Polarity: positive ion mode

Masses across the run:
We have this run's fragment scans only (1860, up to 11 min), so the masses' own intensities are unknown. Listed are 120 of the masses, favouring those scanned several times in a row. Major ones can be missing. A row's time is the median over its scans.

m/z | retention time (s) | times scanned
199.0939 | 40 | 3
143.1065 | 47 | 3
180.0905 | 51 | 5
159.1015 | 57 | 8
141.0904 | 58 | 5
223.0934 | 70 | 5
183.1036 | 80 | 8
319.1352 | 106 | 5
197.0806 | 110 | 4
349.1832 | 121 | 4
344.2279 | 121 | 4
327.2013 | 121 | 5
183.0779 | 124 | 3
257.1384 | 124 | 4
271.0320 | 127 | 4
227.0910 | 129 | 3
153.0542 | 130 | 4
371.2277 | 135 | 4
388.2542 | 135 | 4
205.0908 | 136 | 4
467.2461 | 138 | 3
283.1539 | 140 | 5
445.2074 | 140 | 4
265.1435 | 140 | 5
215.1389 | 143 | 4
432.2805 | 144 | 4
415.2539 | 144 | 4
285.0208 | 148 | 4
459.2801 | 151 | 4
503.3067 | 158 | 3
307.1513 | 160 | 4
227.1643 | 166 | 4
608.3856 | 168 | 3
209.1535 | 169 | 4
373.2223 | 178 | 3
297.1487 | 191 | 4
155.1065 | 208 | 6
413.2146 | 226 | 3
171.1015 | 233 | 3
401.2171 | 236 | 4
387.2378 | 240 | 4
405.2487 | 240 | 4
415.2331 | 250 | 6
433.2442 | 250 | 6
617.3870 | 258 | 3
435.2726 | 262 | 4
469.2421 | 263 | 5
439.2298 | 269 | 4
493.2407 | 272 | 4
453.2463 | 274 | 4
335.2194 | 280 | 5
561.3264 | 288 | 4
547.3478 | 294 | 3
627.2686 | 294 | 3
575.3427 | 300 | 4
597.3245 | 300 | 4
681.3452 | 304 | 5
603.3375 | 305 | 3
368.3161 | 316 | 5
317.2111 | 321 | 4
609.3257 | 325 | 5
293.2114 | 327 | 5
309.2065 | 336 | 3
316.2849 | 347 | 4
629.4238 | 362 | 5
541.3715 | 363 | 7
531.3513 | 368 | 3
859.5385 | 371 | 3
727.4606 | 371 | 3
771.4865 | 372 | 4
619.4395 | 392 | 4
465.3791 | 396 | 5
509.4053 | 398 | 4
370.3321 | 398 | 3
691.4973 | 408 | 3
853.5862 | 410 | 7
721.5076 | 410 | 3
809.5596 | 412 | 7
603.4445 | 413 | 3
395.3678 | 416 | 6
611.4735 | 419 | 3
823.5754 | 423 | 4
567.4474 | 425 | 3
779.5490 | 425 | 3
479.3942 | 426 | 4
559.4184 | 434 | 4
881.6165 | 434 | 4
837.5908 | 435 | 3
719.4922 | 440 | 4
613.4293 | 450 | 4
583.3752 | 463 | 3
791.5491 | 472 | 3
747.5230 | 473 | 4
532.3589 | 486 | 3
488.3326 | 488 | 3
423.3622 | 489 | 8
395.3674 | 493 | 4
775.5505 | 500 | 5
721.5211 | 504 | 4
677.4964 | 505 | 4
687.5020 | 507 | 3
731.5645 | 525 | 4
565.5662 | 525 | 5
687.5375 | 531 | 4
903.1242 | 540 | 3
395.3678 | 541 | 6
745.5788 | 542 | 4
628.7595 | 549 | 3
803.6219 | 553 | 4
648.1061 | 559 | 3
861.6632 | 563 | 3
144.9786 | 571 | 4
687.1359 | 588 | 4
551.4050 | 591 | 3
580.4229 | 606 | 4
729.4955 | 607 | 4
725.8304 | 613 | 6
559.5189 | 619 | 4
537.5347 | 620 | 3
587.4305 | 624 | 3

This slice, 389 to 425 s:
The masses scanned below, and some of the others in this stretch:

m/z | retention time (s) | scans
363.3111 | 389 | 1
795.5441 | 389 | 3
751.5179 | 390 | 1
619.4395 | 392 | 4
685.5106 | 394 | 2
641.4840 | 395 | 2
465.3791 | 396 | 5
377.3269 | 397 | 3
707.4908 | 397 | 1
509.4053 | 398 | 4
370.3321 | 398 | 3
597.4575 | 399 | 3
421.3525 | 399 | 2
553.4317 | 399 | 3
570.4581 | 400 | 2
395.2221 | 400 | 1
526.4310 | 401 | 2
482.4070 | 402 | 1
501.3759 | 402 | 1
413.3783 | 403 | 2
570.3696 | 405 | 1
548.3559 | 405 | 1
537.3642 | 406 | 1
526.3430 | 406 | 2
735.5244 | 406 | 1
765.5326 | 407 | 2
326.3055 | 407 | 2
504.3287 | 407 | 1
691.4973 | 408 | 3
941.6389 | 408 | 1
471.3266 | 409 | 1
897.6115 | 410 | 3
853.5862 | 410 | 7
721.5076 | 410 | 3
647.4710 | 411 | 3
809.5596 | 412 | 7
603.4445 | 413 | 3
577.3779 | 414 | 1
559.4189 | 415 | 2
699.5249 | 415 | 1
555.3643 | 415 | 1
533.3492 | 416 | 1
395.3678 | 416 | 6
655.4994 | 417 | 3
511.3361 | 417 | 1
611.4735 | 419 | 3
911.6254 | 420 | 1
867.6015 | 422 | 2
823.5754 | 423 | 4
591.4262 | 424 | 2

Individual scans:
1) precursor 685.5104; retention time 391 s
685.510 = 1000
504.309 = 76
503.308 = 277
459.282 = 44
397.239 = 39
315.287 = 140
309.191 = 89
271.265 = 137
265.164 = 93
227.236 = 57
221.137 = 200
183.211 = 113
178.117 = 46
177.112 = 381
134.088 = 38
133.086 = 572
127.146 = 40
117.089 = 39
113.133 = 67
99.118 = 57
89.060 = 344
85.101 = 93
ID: [M+H]+ of C35H72O12; a weak lead is CCCCCCCCCCCCCOCCOCCOCCOCCOCCOCCOCCOCCOCCOCCOCCO or something close to it. Confidence 0.51. Likely class: Organooxygen compounds.
Chance of each structure for C35H72O12 [M+H]+: CCCCCCCCCCCCCOCCOCCOCCOCCOCCOCCOCCOCCOCCOCCOCCO (37%) | CC(C)CCCCCCCCCCOCCOCCOCCOCCOCCOCCOCCOCCOCCOCCOCCO (4%) | none of these (59%)
Peaks: 85.101 C6H13+ | 89.060 C4H9O2+ | 113.133 C8H17+ | 133.086 C6H13O3+ | 177.112 C8H17O4+ | 183.211 C13H27+ | 221.137 C10H21O5+ | 265.164 C12H25O6+ | 309.191 C14H29O7+ | 503.308 C22H47O12+ | 685.510 C35H73O12+ (precursor)

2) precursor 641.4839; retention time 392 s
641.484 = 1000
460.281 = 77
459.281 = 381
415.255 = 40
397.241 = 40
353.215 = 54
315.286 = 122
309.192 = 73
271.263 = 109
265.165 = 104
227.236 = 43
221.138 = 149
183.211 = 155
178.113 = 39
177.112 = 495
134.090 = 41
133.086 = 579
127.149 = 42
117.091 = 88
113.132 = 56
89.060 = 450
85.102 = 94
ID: [M+H]+ of C33H68O11; a weak lead is C13-Alcohol-10-ethoxylate, CCCCCCCCCCCCCOCCOCCOCCOCCOCCOCCOCCOCCOCCOCCO or something close to it. Confidence 0.51. Likely class: Organooxygen compounds.
Chance of each structure for C33H68O11 [M+H]+: C13-Alcohol-10-ethoxylate, CCCCCCCCCCCCCOCCOCCOCCOCCOCCOCCOCCOCCOCCOCCO (34%) | CC(C)CCCCCCCCCCOCCOCCOCCOCCOCCOCCOCCOCCOCCOCCO (3%) | none of these (63%)
Peaks: 85.102 C6H13+ | 89.060 C4H9O2+ | 113.132 C8H17+ | 117.091 C6H13O2+ | 127.149 C9H19+ | 133.086 C6H13O3+ | 177.112 C8H17O4+ | 183.211 C13H27+ | 221.138 C10H21O5+ | 227.236 C15H31O+ | 265.165 C12H25O6+ | 271.263 C17H35O2+ | 309.192 C14H29O7+ | 397.241 C18H37O9+ | 459.281 C20H43O11+ | 641.484 C33H69O11+ (precursor)

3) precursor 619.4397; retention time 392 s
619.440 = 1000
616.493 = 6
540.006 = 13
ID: Ion formula probably C31H64NaO10+. This ion alone may not settle the call.

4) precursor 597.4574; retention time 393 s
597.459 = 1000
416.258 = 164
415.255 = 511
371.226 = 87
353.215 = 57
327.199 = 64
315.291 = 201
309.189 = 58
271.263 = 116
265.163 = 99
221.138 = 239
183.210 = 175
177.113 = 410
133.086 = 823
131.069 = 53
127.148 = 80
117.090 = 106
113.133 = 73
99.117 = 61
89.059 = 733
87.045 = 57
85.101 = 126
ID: Likely formula C31H64O10 ([M+H]+, ion C31H65O10+). Confidence 0.84. Likely class: Organooxygen compounds.
Chance of each structure for C31H64O10 [M+H]+: CCCCCCCCCCCCCOCCOCCOCCOCCOCCOCCOCCOCCOCCO (35%) | CCCCCCCCCCC(C)COCCOCCOCCOCCOCCOCCOCCOCCOCCO (4%) | CC(C)CCCCCCCCCCOCCOCCOCCOCCOCCOCCOCCOCCOCCO (4%) | CCCCCCCC(CCCCC)OCCOCCOCCOCCOCCOCCOCCOCCOCCO (3%) | none of these (54%)
Peaks: 85.101 C6H13+ | 87.045 C4H7O2+ | 89.059 C4H9O2+ | 99.117 C7H15+ | 113.133 C8H17+ | 117.090 C6H13O2+ | 127.148 C9H19+ | 133.086 C6H13O3+ | 183.210 C13H27+ | 221.138 C10H21O5+ | 265.163 C12H25O6+ | 271.263 C17H35O2+ | 309.189 C14H29O7+ | 353.215 C16H33O8+ | 371.226 C16H35O9+ | 415.255 C18H39O10+ | 597.459 C31H65O10+ (precursor)

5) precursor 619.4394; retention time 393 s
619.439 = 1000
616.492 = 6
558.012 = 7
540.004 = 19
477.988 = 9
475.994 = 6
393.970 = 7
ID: Composition C31H64NaO10+; not identified further. This ion alone may not settle the call.

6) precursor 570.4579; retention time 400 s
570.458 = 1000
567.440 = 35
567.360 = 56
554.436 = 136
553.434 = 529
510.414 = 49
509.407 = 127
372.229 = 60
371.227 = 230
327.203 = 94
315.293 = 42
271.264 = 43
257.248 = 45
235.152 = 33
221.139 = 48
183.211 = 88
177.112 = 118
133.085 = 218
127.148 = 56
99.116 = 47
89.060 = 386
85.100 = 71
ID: Composition C29H64NO9+; not identified further. A better scan would help confirm this. Confidence 0.96.
Chance of each structure for C29H60O9 [M+NH4]+: CCCCCCCCCCCCCOCCOCCOCCOCCOCCOCCOCCOCCO (19%) | none of these (81%)
Peaks: 85.100 C6H13+ | 89.060 C4H9O2+ | 99.116 C7H15+ | 127.148 C9H19+ | 133.085 C6H13O3+ | 177.112 C8H17O4+ | 183.211 C13H27+ | 221.139 C10H21O5+ | 257.248 C16H33O2+ | 271.264 C17H35O2+ | 371.227 C16H35O9+ | 570.458 C29H64NO9+ (precursor)

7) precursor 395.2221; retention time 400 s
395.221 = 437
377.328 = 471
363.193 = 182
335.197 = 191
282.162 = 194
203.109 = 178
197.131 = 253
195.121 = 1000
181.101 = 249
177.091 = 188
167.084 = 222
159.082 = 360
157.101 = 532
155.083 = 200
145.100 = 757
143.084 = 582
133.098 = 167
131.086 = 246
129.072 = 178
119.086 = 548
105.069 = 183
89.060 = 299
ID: Composition C25H31O4+; not identified further. A better scan would help confirm this.

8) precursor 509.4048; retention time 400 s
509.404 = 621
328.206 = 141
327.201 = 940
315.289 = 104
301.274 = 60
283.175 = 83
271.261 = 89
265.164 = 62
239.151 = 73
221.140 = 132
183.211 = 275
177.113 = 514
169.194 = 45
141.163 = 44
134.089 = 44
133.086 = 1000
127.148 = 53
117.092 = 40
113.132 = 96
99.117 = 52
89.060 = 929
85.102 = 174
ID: Likely formula C27H56O8 ([M+H]+, ion C27H57O8+). Confidence 0.89.
Chance of each structure for C27H56O8 [M+H]+: CCCCCCCCCCCCCOCCOCCOCCOCCOCCOCCOCCO (27%) | CC(C)CCCCCCCCCCOCCOCCOCCOCCOCCOCCOCCO (11%) | none of these (62%)
Peaks: 85.102 C6H13+ | 99.117 C7H15+ | 113.132 C8H17+ | 127.148 C9H19+ | 141.163 C10H21+ | 169.194 C12H25+ | 183.211 C13H27+ | 265.164 C12H25O6+ | 283.175 C12H27O7+ | 301.274 C18H37O3+ | 315.289 C19H39O3+ | 327.201 C14H31O8+ | 509.404 C27H57O8+ (precursor)

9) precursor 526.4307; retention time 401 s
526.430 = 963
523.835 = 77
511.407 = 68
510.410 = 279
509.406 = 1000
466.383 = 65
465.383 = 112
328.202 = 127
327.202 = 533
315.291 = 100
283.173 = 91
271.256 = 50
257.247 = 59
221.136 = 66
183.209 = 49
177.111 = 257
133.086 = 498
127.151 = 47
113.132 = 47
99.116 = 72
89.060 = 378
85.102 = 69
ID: Elutes with scan 8, and together they fit one molecule, C27H56O8, as [M+H]+ there and [M+NH4]+ here. The ion is then C27H60NO8+.
Chance of each structure for C27H56O8 [M+NH4]+: CCCCCCCCCCCCCOCCOCCOCCOCCOCCOCCOCCO (23%) | CC(C)CCCCCCCCCCOCCOCCOCCOCCOCCOCCOCCO (16%) | none of these (61%)
Peaks: 85.102 C6H13+ | 99.116 C7H15+ | 113.132 C8H17+ | 257.247 C16H33O2+ | 327.202 C14H31O8+ | 509.406 C27H57O8+ (NH3 lost) | 526.430 C27H60NO8+ (precursor)

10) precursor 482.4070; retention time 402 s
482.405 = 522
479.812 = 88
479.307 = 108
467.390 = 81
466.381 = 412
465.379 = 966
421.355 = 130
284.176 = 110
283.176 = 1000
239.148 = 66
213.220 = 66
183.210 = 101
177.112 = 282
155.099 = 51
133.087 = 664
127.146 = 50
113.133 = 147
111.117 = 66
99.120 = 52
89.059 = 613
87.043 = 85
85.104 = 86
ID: Likely formula C25H52O7 ([M+NH4]+, ion C25H56NO7+). Confidence 0.88. Likely class: Organooxygen compounds.
Chance of each structure for C25H52O7 [M+NH4]+: CCCCCCCCCCCCCOCCOCCOCCOCCOCCOCCO (33%) | CC(C)CCCCCCCCCCOCCOCCOCCOCCOCCOCCO (15%) | none of these (52%)
Peaks: 87.043 C4H7O2+ | 111.117 C8H15+ | 113.133 C8H17+ | 183.210 C13H27+ | 213.220 C14H29O+ | 239.148 C10H23O6+ | 283.176 C12H27O7+ | 465.379 C25H53O7+ (NH3 lost) | 482.405 C25H56NO7+ (precursor)

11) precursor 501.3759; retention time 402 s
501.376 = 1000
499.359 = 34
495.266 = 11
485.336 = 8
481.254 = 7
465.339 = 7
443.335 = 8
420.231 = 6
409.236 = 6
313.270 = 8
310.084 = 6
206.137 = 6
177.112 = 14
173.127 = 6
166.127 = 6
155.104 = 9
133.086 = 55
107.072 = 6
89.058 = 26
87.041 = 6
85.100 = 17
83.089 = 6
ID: Ion formula probably C26H54NaO7+.

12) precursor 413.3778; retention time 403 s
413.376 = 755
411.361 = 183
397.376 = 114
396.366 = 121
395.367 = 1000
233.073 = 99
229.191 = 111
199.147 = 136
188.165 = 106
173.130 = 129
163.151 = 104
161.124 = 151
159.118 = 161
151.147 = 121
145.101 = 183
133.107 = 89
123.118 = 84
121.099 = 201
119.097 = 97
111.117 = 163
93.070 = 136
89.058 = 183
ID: Composition C29H49O+; not identified further.

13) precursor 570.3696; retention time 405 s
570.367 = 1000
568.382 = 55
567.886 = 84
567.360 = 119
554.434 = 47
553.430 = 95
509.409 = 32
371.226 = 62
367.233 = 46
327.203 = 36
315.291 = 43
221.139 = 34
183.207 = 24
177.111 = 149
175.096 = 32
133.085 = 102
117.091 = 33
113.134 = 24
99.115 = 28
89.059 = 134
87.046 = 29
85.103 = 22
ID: By mass alone: 117.091 C6H13O2+, 89.059 C4H9O2+. Commonly read as 89.059 (polyethylene glycol unit), though other structures fit.

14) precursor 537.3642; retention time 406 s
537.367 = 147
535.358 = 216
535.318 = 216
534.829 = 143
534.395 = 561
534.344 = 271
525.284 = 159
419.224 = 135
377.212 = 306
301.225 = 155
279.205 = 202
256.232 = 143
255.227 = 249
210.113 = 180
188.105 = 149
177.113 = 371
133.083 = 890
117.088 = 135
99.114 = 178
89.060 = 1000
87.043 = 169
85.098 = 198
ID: By mass alone: 89.060 C4H9O2+. Commonly read as 89.060 (polyethylene glycol unit), though other structures fit.

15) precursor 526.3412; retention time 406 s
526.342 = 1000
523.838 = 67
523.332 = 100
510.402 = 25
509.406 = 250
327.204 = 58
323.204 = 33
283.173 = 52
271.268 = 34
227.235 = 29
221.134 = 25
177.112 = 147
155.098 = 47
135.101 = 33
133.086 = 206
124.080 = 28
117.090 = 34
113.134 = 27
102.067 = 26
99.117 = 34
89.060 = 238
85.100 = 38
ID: By mass alone: 135.101 C6H15O3+, 133.086 C6H13O3+, 99.117 C7H15+, 89.060 C4H9O2+. Commonly read as 133.086 (polyethylene glycol unit), 89.060 (polyethylene glycol unit), though other structures fit.

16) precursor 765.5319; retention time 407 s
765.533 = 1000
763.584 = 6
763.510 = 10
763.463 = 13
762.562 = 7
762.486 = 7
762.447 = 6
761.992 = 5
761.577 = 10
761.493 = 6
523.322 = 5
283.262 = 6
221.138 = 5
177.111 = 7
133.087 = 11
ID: Ion formula probably C38H78NaO13+. This ion alone may not settle the call.

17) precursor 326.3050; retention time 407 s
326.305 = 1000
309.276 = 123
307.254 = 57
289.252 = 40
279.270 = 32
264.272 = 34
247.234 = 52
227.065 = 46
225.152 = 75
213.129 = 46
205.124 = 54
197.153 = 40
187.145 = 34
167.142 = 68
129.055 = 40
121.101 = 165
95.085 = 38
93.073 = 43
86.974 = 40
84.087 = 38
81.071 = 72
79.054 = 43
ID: Composition C20H40NO2+; not identified further.

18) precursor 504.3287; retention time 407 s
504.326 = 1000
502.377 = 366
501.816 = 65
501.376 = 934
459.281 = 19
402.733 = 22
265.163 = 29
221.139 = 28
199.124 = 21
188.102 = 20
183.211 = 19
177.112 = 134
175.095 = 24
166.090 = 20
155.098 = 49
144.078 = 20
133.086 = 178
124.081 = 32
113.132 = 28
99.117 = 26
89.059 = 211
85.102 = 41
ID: By mass alone: 133.086 C6H13O3+, 89.059 C4H9O2+. Commonly read as 133.086 (polyethylene glycol unit), 89.059 (polyethylene glycol unit), though other structures fit.

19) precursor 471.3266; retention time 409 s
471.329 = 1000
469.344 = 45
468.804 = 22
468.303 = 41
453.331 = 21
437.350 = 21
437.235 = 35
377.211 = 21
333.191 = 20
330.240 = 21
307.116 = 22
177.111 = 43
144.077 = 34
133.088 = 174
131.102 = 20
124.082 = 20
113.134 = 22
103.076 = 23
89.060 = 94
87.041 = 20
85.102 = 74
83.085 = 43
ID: By mass alone: 103.076 C5H11O2+, 89.060 C4H9O2+, 85.102 C6H13+, 83.085 C6H11+. Commonly read as 89.060 (polyethylene glycol unit), though other structures fit.

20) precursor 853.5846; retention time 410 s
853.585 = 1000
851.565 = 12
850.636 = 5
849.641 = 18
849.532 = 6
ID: Ion formula probably C42H86NaO15+. This ion alone may not settle the call.

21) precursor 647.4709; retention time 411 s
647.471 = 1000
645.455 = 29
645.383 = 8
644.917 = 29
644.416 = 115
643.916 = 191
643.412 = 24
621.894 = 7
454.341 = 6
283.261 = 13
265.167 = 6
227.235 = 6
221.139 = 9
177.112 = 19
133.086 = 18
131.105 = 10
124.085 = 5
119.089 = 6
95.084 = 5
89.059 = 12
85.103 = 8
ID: By mass alone: 133.086 C6H13O3+, 89.059 C4H9O2+.

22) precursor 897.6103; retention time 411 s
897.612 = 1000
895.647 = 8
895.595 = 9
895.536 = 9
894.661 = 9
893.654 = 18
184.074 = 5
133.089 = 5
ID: Ion formula probably C44H90NaO16+. This ion alone may not settle the call.

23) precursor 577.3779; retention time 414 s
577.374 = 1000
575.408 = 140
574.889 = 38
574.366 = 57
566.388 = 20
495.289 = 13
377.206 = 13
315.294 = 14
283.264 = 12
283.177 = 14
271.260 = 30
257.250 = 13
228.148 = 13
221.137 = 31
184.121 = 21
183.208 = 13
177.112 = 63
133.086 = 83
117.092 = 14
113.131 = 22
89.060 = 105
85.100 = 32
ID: By mass alone: 133.086 C6H13O3+, 89.060 C4H9O2+. Commonly read as 133.086 (polyethylene glycol unit), 89.060 (polyethylene glycol unit), though other structures fit.

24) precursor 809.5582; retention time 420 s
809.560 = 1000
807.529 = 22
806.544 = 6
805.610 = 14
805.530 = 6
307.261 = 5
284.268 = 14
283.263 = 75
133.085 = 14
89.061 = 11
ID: Likely formula C40H82O14 ([M+Na]+, ion C40H82NaO14+). This ion alone may not settle the call. Confidence 0.72.
Peaks: 133.085 C6H13O3+ | 283.263 C18H35O2+ | 307.261 C18H36NaO2+ | 809.560 C40H82NaO14+ (precursor)

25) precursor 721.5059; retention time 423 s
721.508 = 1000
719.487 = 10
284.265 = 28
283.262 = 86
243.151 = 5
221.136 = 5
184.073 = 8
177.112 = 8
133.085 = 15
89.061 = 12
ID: Ion formula probably C36H74NaO12+. This ion alone may not settle the call. Confidence 0.68.
Peaks: 89.061 C4H9O2+ | 133.085 C6H13O3+ | 177.112 C8H17O4+ | 283.262 C18H35O2+ | 721.508 C36H74NaO12+ (precursor)

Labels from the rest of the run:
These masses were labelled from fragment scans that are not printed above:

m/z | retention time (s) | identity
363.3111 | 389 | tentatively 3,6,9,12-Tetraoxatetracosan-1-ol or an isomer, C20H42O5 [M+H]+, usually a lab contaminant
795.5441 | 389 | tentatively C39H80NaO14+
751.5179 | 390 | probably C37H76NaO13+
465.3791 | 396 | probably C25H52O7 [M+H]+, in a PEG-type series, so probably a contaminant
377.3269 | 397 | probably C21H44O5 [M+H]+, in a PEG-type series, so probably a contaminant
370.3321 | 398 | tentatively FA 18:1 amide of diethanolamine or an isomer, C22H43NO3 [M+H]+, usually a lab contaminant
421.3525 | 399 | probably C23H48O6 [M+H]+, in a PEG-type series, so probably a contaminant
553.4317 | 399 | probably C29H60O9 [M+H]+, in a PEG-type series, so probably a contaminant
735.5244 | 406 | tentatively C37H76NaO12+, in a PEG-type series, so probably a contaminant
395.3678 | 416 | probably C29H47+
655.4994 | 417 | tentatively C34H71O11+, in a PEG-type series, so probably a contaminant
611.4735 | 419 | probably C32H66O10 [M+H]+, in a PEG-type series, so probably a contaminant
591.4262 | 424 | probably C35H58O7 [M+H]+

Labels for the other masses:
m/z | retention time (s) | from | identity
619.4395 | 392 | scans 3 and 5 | tentatively C31H64NaO10+
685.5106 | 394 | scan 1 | tentatively CCCCCCCCCCCCCOCCOCCOCCOCCOCCOCCOCCOCCOCCOCCOCCO or an isomer, C35H72O12 [M+H]+, usually a lab contaminant
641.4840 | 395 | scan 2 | tentatively C13-Alcohol-10-ethoxylate or an isomer, C33H68O11 [M+H]+, usually a lab contaminant
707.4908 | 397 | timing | probably [M+Na]+ of the molecule that gives 685.5106 (C35H72O12), usually a lab contaminant
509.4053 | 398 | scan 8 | probably C27H56O8 [M+H]+, in a PEG-type series, so probably a contaminant
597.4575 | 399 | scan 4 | probably C31H64O10 [M+H]+, in a PEG-type series, so probably a contaminant
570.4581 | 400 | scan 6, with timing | probably [M+NH4]+ of the molecule that gives 553.4317 (C29H60O9), in a PEG-type series, so probably a contaminant
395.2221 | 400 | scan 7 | probably C25H31O4+
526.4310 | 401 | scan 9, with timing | probably [M+NH4]+ of the molecule that gives 509.4053 (C27H56O8), in a PEG-type series, so probably a contaminant
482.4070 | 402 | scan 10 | probably C25H52O7 [M+NH4]+
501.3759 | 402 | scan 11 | tentatively C26H54NaO7+
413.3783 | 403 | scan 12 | probably C29H49O+
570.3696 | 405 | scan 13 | unlabelled
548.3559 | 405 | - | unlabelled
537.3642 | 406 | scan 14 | unlabelled
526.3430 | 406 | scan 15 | unlabelled
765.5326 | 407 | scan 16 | tentatively C38H78NaO13+
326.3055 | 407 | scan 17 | probably C20H40NO2+
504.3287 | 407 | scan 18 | unlabelled
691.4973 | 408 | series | probably an ethoxylated polymer, in a series 44.026 Da apart in neutral mass
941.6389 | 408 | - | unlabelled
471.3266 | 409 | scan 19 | unlabelled
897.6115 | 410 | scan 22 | tentatively C44H90NaO16+
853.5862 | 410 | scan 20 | tentatively C42H86NaO15+
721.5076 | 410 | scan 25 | tentatively C36H74NaO12+
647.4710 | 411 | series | probably an ethoxylated polymer, in a series 44.026 Da apart in neutral mass
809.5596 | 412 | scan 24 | probably C40H82O14 [M+Na]+
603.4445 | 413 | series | probably an ethoxylated polymer, in a series 44.026 Da apart in neutral mass
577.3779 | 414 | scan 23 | unlabelled
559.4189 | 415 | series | probably an ethoxylated polymer, in a series 44.026 Da apart in neutral mass
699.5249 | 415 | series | probably an ethoxylated polymer, in a series 44.026 Da apart in neutral mass
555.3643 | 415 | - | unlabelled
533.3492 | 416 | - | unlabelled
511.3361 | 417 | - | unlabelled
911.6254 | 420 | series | probably an ethoxylated polymer, in a series 44.026 Da apart in neutral mass
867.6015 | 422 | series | probably an ethoxylated polymer, in a series 44.026 Da apart in neutral mass
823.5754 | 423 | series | probably an ethoxylated polymer, in a series 44.026 Da apart in neutral mass

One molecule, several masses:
- At 394 s, 2 masses probably come from one molecule, tentatively CCCCCCCCCCCCCOCCOCCOCCOCCOCCOCCOCCOCCOCCOCCOCCO or an isomer (C35H72O12), usually a lab contaminant: 685.5106 [M+H]+ and 707.4908 [M+Na]+.
- At 398 s, 2 masses probably come from one molecule, C27H56O8, in a PEG-type series, so probably a contaminant: 509.4053 [M+H]+ and 526.4310 [M+NH4]+.
- At 399 s, 2 masses probably come from one molecule, C29H60O9, in a PEG-type series, so probably a contaminant: 553.4317 [M+H]+ and 570.4581 [M+NH4]+.